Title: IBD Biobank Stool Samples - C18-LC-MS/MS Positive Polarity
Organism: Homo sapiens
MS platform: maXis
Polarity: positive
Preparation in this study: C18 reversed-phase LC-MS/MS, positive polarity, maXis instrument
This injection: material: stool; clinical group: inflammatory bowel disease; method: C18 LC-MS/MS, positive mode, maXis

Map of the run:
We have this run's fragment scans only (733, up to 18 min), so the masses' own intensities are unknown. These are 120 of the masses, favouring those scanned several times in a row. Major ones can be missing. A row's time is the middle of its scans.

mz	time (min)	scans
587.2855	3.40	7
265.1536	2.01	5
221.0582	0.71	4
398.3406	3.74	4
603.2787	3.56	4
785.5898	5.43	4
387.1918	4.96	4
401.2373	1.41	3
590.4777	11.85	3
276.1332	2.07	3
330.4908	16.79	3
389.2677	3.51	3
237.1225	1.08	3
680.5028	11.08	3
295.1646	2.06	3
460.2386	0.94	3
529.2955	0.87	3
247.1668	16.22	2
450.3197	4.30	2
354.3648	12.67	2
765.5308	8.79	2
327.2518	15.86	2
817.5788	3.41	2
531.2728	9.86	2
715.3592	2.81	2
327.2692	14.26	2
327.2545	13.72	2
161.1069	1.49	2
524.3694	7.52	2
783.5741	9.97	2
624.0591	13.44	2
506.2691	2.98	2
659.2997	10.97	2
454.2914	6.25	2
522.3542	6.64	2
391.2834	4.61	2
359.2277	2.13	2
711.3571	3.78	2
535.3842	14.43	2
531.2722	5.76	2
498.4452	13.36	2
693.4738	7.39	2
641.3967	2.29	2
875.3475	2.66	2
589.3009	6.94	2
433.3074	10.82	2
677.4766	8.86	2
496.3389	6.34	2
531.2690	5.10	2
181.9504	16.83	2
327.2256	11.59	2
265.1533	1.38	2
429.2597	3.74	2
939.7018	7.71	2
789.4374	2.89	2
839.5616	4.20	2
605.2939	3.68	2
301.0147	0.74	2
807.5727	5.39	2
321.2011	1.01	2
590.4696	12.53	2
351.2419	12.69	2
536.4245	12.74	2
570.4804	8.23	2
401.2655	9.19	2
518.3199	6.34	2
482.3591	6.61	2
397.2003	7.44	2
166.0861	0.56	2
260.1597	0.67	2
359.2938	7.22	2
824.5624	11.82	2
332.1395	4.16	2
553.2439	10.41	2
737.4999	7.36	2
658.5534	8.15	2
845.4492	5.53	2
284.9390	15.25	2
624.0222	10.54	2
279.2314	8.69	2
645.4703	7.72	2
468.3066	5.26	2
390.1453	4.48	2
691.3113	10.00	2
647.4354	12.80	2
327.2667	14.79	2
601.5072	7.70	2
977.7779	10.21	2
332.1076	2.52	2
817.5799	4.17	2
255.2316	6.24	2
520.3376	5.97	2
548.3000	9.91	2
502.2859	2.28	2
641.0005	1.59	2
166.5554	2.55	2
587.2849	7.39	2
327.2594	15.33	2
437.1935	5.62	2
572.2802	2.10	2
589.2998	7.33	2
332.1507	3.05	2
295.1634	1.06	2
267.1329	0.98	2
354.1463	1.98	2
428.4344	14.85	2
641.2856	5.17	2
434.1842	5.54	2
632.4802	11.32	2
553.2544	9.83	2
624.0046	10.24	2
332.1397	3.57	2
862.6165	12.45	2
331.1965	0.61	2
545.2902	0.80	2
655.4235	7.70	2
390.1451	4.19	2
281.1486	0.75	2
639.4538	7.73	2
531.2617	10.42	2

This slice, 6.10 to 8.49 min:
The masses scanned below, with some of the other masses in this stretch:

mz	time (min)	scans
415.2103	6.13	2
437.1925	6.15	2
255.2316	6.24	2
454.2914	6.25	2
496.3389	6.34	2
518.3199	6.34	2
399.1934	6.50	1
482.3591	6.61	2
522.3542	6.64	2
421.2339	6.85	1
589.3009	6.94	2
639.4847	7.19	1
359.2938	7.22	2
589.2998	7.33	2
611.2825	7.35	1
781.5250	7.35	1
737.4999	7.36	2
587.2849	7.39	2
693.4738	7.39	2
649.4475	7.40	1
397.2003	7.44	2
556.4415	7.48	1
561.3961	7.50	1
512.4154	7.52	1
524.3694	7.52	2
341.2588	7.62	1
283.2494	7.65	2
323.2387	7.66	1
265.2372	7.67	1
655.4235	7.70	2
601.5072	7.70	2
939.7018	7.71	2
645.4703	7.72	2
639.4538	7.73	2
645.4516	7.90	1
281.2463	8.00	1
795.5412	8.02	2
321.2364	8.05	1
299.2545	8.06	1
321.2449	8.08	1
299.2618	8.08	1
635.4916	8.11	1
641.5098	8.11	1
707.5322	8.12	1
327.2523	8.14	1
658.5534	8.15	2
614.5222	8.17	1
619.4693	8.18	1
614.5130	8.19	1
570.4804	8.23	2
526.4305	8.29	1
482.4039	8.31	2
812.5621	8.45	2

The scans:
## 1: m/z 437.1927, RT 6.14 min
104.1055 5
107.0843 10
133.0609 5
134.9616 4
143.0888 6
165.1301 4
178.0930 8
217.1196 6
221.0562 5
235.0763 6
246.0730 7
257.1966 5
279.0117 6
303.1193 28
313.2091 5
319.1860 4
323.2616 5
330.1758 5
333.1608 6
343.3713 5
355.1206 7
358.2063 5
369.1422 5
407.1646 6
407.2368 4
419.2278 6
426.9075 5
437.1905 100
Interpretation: The ion is C24H30NaO6+. This ion alone may not settle the call.

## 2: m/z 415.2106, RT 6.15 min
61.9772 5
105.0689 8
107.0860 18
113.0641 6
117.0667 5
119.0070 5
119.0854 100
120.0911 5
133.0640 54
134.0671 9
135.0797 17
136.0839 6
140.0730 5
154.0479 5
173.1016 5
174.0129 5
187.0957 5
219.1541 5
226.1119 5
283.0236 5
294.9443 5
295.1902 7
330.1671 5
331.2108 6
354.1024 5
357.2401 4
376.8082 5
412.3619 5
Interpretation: Ion C24H31O6+, likely [M+H]+ of C24H30O6; structure open.
Possible structures for C24H30O6 [M+H]+ (probability): Dimethyldibenzylidene sorbitol, Cc1ccc(C2OC3COC(c4ccc(C)c(C)c4)OC3C(C(O)CO)O2)cc1C (0.15) | not listed (0.85)
Assigned peaks: m/z 105.0689 C8H9+ | m/z 107.0860 C8H11+ | m/z 119.0854 C9H11+ | m/z 133.0640 C9H9O+ | m/z 135.0797 C9H11O+ | m/z 187.0957 C9H15O4+ | m/z 295.1902 C17H27O4+

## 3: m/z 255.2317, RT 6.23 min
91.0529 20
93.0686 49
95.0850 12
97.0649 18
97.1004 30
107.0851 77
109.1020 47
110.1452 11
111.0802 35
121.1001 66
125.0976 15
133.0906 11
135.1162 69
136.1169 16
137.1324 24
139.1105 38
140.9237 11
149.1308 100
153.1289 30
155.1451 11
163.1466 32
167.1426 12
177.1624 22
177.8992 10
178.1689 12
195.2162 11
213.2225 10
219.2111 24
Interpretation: The ion is C16H31O2+.
Assigned peaks: m/z 91.0529 C7H7+ | m/z 93.0686 C7H9+ | m/z 95.0850 C7H11+ | m/z 97.0649 C6H9O+ | m/z 97.1004 C7H13+ | m/z 107.0851 C8H11+ | m/z 111.0802 C7H11O+ | m/z 121.1001 C9H13+ | m/z 135.1162 C10H15+ | m/z 137.1324 C10H17+ | m/z 139.1105 C9H15O+ | m/z 167.1426 C11H19O+ loss of C5H12O | m/z 177.1624 C13H21+ | m/z 219.2111 C16H27+ loss of 2 H2O

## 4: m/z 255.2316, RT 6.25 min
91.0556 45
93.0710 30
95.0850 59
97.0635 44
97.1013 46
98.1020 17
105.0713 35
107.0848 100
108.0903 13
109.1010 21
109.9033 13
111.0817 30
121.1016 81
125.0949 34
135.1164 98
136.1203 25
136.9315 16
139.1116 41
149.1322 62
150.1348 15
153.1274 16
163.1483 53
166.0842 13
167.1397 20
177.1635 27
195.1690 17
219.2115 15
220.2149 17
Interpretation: The ion is C16H31O2+.
Assigned peaks: m/z 95.0850 C7H11+ | m/z 97.0635 C6H9O+ | m/z 97.1013 C7H13+ | m/z 107.0848 C8H11+ | m/z 109.1010 C8H13+ | m/z 121.1016 C9H13+ | m/z 125.0949 C8H13O+ | m/z 135.1164 C10H15+ | m/z 139.1116 C9H15O+ | m/z 153.1274 C10H17O+ | m/z 177.1635 C13H21+

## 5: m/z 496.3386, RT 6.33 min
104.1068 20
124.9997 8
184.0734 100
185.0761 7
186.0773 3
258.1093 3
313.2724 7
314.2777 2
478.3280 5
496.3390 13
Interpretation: Level 3: LPC 16:0 | C24H50NO7P | [M+H]+.
Assigned peaks: m/z 104.1068 C5H14NO+ | m/z 124.9997 C2H6O4P+ | m/z 184.0734 C5H15NO4P+ | m/z 313.2724 C19H37O3+ | m/z 478.3280 C24H49NO6P+ loss of H2O | m/z 496.3390 C24H51NO7P+ (precursor)

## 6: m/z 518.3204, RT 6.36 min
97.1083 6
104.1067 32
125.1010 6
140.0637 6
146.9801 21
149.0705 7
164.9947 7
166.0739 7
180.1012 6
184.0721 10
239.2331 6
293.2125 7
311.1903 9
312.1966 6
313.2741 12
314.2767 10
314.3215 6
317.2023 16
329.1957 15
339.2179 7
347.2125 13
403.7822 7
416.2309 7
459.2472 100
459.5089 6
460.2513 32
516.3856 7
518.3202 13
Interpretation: Elutes with scan 5, and together they fit one molecule, C24H50NO7P, as [M+H]+ there and [M+Na]+ here. Probably LPC 16:0, C24H50NO7P, as [M+Na]+.
Assigned peaks: m/z 104.1067 C5H14NO+ | m/z 180.1012 C10H14NO2+ | m/z 313.2741 C19H37O3+ | m/z 459.2472 C21H41NaO7P+ loss of C3H9N | m/z 518.3202 C24H50NNaO7P+ (precursor)

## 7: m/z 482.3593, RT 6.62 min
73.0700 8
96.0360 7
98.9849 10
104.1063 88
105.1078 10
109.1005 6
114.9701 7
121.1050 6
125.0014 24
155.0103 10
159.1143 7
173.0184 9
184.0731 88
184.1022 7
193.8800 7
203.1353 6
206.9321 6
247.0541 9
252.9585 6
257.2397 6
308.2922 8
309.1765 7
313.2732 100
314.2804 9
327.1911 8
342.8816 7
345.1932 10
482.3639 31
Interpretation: Tentatively the lipid PC O-16:0 (C24H52NO6P, [M+H]+). This scan alone may not settle the call.
Assigned peaks: m/z 104.1063 C5H14NO+ | m/z 109.1005 C8H13+ | m/z 155.0103 C3H8O5P+ | m/z 184.0731 C5H15NO4P+ | m/z 313.2732 C19H37O3+ | m/z 327.1911 C14H32O6P+ | m/z 482.3639 C24H53NO6P+ (precursor)

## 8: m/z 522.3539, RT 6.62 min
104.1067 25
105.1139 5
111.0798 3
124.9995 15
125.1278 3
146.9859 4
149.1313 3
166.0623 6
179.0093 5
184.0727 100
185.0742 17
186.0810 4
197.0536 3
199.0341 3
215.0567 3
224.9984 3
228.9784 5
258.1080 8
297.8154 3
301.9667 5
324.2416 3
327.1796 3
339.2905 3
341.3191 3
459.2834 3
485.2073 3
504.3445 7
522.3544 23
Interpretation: The ion is C26H53NO7P+. Likely class: Glycerophospholipids.
Assigned peaks: m/z 104.1067 C5H14NO+ | m/z 124.9995 C2H6O4P+ | m/z 166.0623 C5H13NO3P+ | m/z 179.0093 C5H8O5P+ | m/z 184.0727 C5H15NO4P+ | m/z 258.1080 C8H21NO6P+ | m/z 504.3445 C26H51NO6P+ loss of H2O | m/z 522.3544 C26H53NO7P+ (precursor)

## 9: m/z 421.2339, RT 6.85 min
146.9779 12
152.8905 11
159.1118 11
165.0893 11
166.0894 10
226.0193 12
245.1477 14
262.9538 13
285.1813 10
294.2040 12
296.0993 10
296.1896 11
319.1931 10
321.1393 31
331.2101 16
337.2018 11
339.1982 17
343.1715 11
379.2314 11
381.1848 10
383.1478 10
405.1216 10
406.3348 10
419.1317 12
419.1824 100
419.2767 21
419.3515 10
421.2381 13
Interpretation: Best ion formula, uncertain: C18H39NaO7P+. This scan alone may not settle the call. Much of the strong signal is not assigned to this ion.

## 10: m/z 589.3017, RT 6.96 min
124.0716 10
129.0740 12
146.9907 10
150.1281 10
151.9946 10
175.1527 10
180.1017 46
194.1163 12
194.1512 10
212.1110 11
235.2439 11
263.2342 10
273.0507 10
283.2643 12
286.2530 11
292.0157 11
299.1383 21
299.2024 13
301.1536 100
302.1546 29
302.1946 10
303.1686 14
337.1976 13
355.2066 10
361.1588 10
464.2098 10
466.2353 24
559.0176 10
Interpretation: Best ion formula, uncertain: C33H41N4O6+. Likely class: Tetrapyrroles and derivatives.
Possible structures for C33H40N4O6 [M+H]+ (probability): CCC1=C(C)C(=Cc2[nH]c(Cc3[nH]c(C=C4NC(=O)C(C)=C4CC)c(C)c3CCC(=O)O)c(CCC(=O)O)c2C)NC1=O (0.15) | C=CC1=C(C)C(CC2=NC(=Cc3[nH]c(CC4NC(=O)C(C)=C4CC)c(C)c3CCC(=O)O)C(CCC(=O)O)=C2C)NC1=O (0.08) | CCC1=C(C)C(Cc2[nH]c(Cc3[nH]c(CC4=NC(=O)C(C)=C4CC)c(C)c3CCC(=O)O)c(CCC(=O)O)c2C)=NC1=O (0.05) | not listed (0.72)
Assigned peaks: m/z 150.1281 C10H16N+ | m/z 180.1017 C10H14NO2+ | m/z 194.1163 C11H16NO2+ | m/z 263.2342 C16H29N3+• | m/z 273.0507 C13H9N2O5+ | m/z 286.2530 C20H32N+ | m/z 299.1383 C17H19N2O3+ | m/z 301.1536 C17H21N2O3+ | m/z 302.1946 C15H28NO5+ | m/z 303.1686 C17H23N2O3+ | m/z 466.2353 C31H32NO3+

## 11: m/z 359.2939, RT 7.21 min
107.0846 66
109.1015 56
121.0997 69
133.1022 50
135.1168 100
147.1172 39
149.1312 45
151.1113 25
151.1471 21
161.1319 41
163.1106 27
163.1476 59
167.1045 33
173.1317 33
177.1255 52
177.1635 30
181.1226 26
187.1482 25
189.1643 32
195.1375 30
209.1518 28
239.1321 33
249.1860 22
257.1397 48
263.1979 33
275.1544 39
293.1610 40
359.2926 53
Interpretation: [M+H-H2O]+ of C24H40O3; a weak lead is Lithocholic acid, CC(CCC(=O)O)C1CCC2C3CCC4CC(O)CCC4(C)C3CCC12C or something close to it. Likely class: Steroids and steroid derivatives.
Possible structures for C24H40O3 [M+H-H2O]+ (probability): Lithocholic acid, CC(CCC(=O)O)C1CCC2C3CCC4CC(O)CCC4(C)C3CCC12C (0.38) | CC(CCC(=O)O)C1CCC2C3CCC4CCCC(O)C4(C)C3CCC12C (0.04) | CC(CCC1CCC2C3CCC4CC(O)CCC4(C)C3CCC12C)C(=O)O (0.03) | not listed (0.55)
Assigned peaks: m/z 107.0846 C8H11+ | m/z 109.1015 C8H13+ | m/z 121.0997 C9H13+ | m/z 135.1168 C10H15+ | m/z 147.1172 C11H15+ | m/z 149.1312 C11H17+ | m/z 151.1113 C10H15O+ | m/z 151.1471 C11H19+ | m/z 161.1319 C12H17+ | m/z 163.1106 C11H15O+ | m/z 163.1476 C12H19+ | m/z 173.1317 C13H17+ | m/z 177.1635 C13H21+ | m/z 181.1226 C11H17O2+ | m/z 187.1482 C14H19+ | m/z 195.1375 C12H19O2+ | m/z 209.1518 C13H21O2+ | m/z 359.2926 C24H39O2+ (precursor)

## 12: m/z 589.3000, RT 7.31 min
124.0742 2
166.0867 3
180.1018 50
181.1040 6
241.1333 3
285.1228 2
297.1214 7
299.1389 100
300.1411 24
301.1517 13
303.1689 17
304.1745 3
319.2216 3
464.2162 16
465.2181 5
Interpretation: [M+H]+ of C33H40N4O6; a weak lead is C=CC1=C(C)C(Cc2[nH]c(Cc3[nH]c(C=C4NC(=O)C(C)=C4CC)c(C)c3CCC(=O)O)c(CCC(=O)O)c2C)NC1=O or something close to it. Likely class: Tetrapyrroles and derivatives.
Assigned peaks: m/z 180.1018 C10H14NO2+ | m/z 297.1214 C17H17N2O3+ | m/z 299.1389 C17H19N2O3+ | m/z 301.1517 C14H23NO6+• | m/z 303.1689 C17H23N2O3+ | m/z 464.2162 C26H30N3O5+

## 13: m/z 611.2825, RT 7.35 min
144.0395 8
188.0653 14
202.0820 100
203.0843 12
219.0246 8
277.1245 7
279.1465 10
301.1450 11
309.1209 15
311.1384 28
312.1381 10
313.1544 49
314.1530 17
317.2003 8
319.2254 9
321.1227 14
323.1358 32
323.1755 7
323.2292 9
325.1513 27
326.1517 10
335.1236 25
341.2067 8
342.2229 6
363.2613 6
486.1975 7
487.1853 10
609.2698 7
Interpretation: Comes out with scan 12, and the two masses fit one molecule, C33H40N4O6, as [M+H]+ there and [M+Na]+ here. The ion is then C33H40N4NaO6+.
Possible structures for C33H40N4O6 [M+Na]+ (probability): C=CC1=C(C)C(Cc2[nH]c(Cc3[nH]c(CC4NC(=O)C(C)=C4C=C)c(C)c3CCC(=O)O)c(CCC(=O)O)c2C)NC1=O (0.28) | not listed (0.72)
Assigned peaks: m/z 144.0395 C4H6N3O3+ | m/z 188.0653 C6H10N3O4+ | m/z 219.0246 C9H8NaO5+ | m/z 277.1245 C11H18N4NaO3+ | m/z 312.1381 C22H18NO+ | m/z 314.1530 C22H20NO+ | m/z 317.2003 C22H25N2+ | m/z 319.2254 C20H31O3+ | m/z 323.1358 C17H20N2NaO3+

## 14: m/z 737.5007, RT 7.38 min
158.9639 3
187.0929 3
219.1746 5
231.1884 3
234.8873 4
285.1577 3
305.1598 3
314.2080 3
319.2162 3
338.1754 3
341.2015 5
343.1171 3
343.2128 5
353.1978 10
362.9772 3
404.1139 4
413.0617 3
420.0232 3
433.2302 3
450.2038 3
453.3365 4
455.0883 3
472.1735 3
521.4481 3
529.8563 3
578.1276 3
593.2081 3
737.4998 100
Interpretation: Best ion formula, uncertain: C36H74NaO13+. This ion alone may not settle the call.

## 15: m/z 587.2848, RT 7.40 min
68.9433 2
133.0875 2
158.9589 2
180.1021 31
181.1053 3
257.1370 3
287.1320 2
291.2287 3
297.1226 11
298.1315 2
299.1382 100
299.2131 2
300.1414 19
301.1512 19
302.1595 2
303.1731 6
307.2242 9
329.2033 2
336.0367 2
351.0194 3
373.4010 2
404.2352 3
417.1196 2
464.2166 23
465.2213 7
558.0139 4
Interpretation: Ion C33H39N4O6+, likely [M+H]+ of C33H38N4O6; structure open. Likely class: Tetrapyrroles and derivatives.
Possible structures for C33H38N4O6 [M+H]+ (probability): C=CC1=C(C)C(=Cc2[nH]c(Cc3[nH]c(CC4NC(=O)C(C)=C4C=C)c(C)c3CCC(=O)O)c(CCC(=O)O)c2C)NC1=O (0.44) | not listed (0.56)
Assigned peaks: m/z 180.1021 C10H14NO2+ | m/z 297.1226 C17H17N2O3+ | m/z 299.1382 C17H19N2O3+ | m/z 303.1731 C22H23O+ | m/z 464.2166 C26H30N3O5+

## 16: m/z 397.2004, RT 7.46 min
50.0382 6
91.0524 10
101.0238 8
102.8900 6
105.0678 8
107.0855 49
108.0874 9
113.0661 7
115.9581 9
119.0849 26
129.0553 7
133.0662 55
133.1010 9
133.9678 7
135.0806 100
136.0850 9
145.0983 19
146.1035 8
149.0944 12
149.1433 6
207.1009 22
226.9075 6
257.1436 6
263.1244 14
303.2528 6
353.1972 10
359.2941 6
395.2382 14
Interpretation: Best ion formula, uncertain: C24H29O5+.
Assigned peaks: m/z 101.0238 C4H5O3+ | m/z 107.0855 C8H11+ | m/z 119.0849 C9H11+ | m/z 133.1010 C10H13+ | m/z 135.0806 C9H11O+ | m/z 207.1009 C12H15O3+

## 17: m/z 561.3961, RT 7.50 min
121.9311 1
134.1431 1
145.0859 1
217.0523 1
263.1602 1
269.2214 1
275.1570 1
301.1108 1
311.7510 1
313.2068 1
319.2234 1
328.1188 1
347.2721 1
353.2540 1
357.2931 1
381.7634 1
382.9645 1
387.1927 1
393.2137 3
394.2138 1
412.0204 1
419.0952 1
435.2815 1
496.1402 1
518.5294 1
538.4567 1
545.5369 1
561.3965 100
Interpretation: Best ion formula, uncertain: C28H58NaO9+. This ion alone may not settle the call.

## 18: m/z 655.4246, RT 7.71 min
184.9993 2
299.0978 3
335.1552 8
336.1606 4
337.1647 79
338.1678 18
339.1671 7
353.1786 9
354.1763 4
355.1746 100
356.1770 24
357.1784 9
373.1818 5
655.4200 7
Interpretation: Candidate ion formulas, none certain: C33H59N4O9+, score 0.11. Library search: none.

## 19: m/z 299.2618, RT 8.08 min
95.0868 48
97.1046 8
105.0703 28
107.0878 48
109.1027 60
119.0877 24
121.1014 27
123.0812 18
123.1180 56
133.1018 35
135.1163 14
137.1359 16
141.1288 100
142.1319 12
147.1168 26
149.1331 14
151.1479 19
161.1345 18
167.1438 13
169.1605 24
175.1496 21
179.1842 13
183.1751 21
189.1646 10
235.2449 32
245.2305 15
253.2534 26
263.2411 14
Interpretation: Mass differences fit 2 H2O to 263.2411, 3 H2O to 245.2305, CH2O2 + H2O to 235.2449. No formula scored well. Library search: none.

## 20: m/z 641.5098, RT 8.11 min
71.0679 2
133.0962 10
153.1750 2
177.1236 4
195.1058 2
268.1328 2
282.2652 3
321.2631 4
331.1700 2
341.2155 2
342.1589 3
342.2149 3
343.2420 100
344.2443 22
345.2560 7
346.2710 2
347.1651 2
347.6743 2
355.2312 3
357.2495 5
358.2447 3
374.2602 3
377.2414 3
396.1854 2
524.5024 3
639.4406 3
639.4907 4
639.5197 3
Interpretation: Low-mass fragments fit 133.0962 C5H13N2O2+. Candidate ion formulas, none certain: C36H69N2O7+, score 0.15. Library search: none.

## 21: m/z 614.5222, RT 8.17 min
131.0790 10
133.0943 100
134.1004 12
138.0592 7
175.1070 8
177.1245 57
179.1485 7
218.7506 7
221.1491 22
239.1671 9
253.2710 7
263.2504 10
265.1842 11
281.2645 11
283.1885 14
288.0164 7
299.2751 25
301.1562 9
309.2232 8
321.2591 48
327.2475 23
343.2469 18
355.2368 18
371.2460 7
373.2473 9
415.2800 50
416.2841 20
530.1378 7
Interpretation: No formula scored well. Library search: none.

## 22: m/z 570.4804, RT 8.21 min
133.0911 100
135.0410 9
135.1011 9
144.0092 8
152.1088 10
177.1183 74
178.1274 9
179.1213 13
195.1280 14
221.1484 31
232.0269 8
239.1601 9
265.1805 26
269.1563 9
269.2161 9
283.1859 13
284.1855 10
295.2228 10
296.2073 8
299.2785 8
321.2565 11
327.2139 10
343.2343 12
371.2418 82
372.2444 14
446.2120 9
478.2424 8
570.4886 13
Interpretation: Low-mass fragments fit 135.1011 C6H15O3+. No formula scored well. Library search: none.

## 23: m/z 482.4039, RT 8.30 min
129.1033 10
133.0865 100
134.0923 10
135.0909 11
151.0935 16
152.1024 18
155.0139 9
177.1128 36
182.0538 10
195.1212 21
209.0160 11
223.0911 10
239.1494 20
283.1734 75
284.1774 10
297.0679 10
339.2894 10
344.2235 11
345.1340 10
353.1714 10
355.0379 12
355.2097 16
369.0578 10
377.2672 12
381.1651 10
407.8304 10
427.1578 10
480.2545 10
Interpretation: Best ion formula, uncertain: C25H56NO7+. This spectrum alone may not be enough to confirm it.

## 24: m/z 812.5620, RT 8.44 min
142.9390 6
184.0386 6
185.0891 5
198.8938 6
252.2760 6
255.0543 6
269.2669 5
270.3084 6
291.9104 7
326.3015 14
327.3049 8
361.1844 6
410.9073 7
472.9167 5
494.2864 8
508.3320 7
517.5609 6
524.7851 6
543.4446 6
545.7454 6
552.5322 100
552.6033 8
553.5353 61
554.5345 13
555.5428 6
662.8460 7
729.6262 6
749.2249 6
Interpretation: Tentatively the lipid PI-Cer 35:0;O3 (C41H82NO12P, [M+H]+).
Assigned peaks: m/z 184.0386 C11H6NO2+ | m/z 327.3049 C24H39+ | m/z 361.1844 C17H29O8+ | m/z 494.2864 C23H45NO8P+ | m/z 552.5322 C35H70NO3+ | m/z 552.6033 C37H78NO+ | m/z 553.5353 C39H69O+

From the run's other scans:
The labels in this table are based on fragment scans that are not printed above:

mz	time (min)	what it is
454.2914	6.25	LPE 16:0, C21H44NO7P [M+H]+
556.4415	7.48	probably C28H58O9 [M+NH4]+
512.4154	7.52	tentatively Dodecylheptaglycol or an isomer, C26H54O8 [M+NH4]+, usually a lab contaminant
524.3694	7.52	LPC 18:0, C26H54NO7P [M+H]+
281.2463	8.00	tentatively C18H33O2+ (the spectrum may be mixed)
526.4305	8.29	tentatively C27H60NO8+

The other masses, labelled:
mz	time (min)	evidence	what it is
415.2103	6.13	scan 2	probably C24H30O6 [M+H]+
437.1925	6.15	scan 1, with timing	probably [M+Na]+ of the molecule that gives 415.2103 (C24H30O6)
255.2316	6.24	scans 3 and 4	C16H31O2+
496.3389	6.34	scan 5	LPC 16:0, C24H50NO7P [M+H]+
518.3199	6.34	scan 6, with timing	probably [M+Na]+ of the molecule that gives 496.3389 (LPC 16:0)
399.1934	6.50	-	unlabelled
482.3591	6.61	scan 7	tentatively PC O-16:0, C24H52NO6P [M+H]+
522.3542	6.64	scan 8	C26H53NO7P+
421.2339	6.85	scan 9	tentatively C18H39NaO7P+ (the spectrum may be mixed)
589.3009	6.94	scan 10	tentatively C33H41N4O6+
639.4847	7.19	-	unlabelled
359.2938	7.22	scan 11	tentatively Lithocholic acid or an isomer, C24H40O3 [M+H-H2O]+
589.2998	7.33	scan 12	tentatively C=CC1=C(C)C(Cc2[nH]c(Cc3[nH]c(C=C4NC(=O)C(C)=C4CC)c(C)c3CCC(=O)O)c(CCC(=O)O)c2C)NC1=O or an isomer, C33H40N4O6 [M+H]+
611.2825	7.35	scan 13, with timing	probably [M+Na]+ of the molecule that gives 589.2998 (C33H40N4O6)
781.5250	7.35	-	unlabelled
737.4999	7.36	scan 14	tentatively C36H74NaO13+
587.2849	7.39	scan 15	probably C33H38N4O6 [M+H]+
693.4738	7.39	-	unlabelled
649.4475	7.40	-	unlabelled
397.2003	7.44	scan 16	tentatively C24H29O5+
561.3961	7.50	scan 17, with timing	probably [M+Na]+ of the molecule that gives 556.4415 (C28H58O9)
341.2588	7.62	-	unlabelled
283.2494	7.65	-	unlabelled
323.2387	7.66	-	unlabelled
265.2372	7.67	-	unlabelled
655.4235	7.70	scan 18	unlabelled
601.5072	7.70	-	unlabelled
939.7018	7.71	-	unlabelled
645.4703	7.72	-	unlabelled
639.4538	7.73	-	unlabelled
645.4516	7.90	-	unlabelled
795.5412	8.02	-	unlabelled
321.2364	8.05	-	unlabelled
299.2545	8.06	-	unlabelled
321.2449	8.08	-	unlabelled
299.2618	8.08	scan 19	unlabelled
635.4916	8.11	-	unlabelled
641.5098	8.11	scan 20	unlabelled
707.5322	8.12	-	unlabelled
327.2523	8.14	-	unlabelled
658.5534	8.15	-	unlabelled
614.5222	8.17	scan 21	unlabelled
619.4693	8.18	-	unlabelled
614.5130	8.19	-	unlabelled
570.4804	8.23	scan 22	unlabelled
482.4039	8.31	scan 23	tentatively C25H56NO7+
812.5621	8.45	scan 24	tentatively PI-Cer 35:0;O3, C41H82NO12P [M+H]+

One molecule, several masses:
- At 6.13 min, 2 masses probably come from one molecule, C24H30O6: 415.2103 [M+H]+ and 437.1925 [M+Na]+.
- At 6.34 min, 2 masses probably come from one molecule, LPC 16:0 (C24H50NO7P): 496.3389 [M+H]+ and 518.3199 [M+Na]+.
- At 7.33 min, 2 masses probably come from one molecule, tentatively C=CC1=C(C)C(Cc2[nH]c(Cc3[nH]c(C=C4NC(=O)C(C)=C4CC)c(C)c3CCC(=O)O)c(CCC(=O)O)c2C)NC1=O or an isomer (C33H40N4O6): 589.2998 [M+H]+ and 611.2825 [M+Na]+.
- At 7.48 min, 2 masses probably come from one molecule, C28H58O9: 556.4415 [M+NH4]+ and 561.3961 [M+Na]+.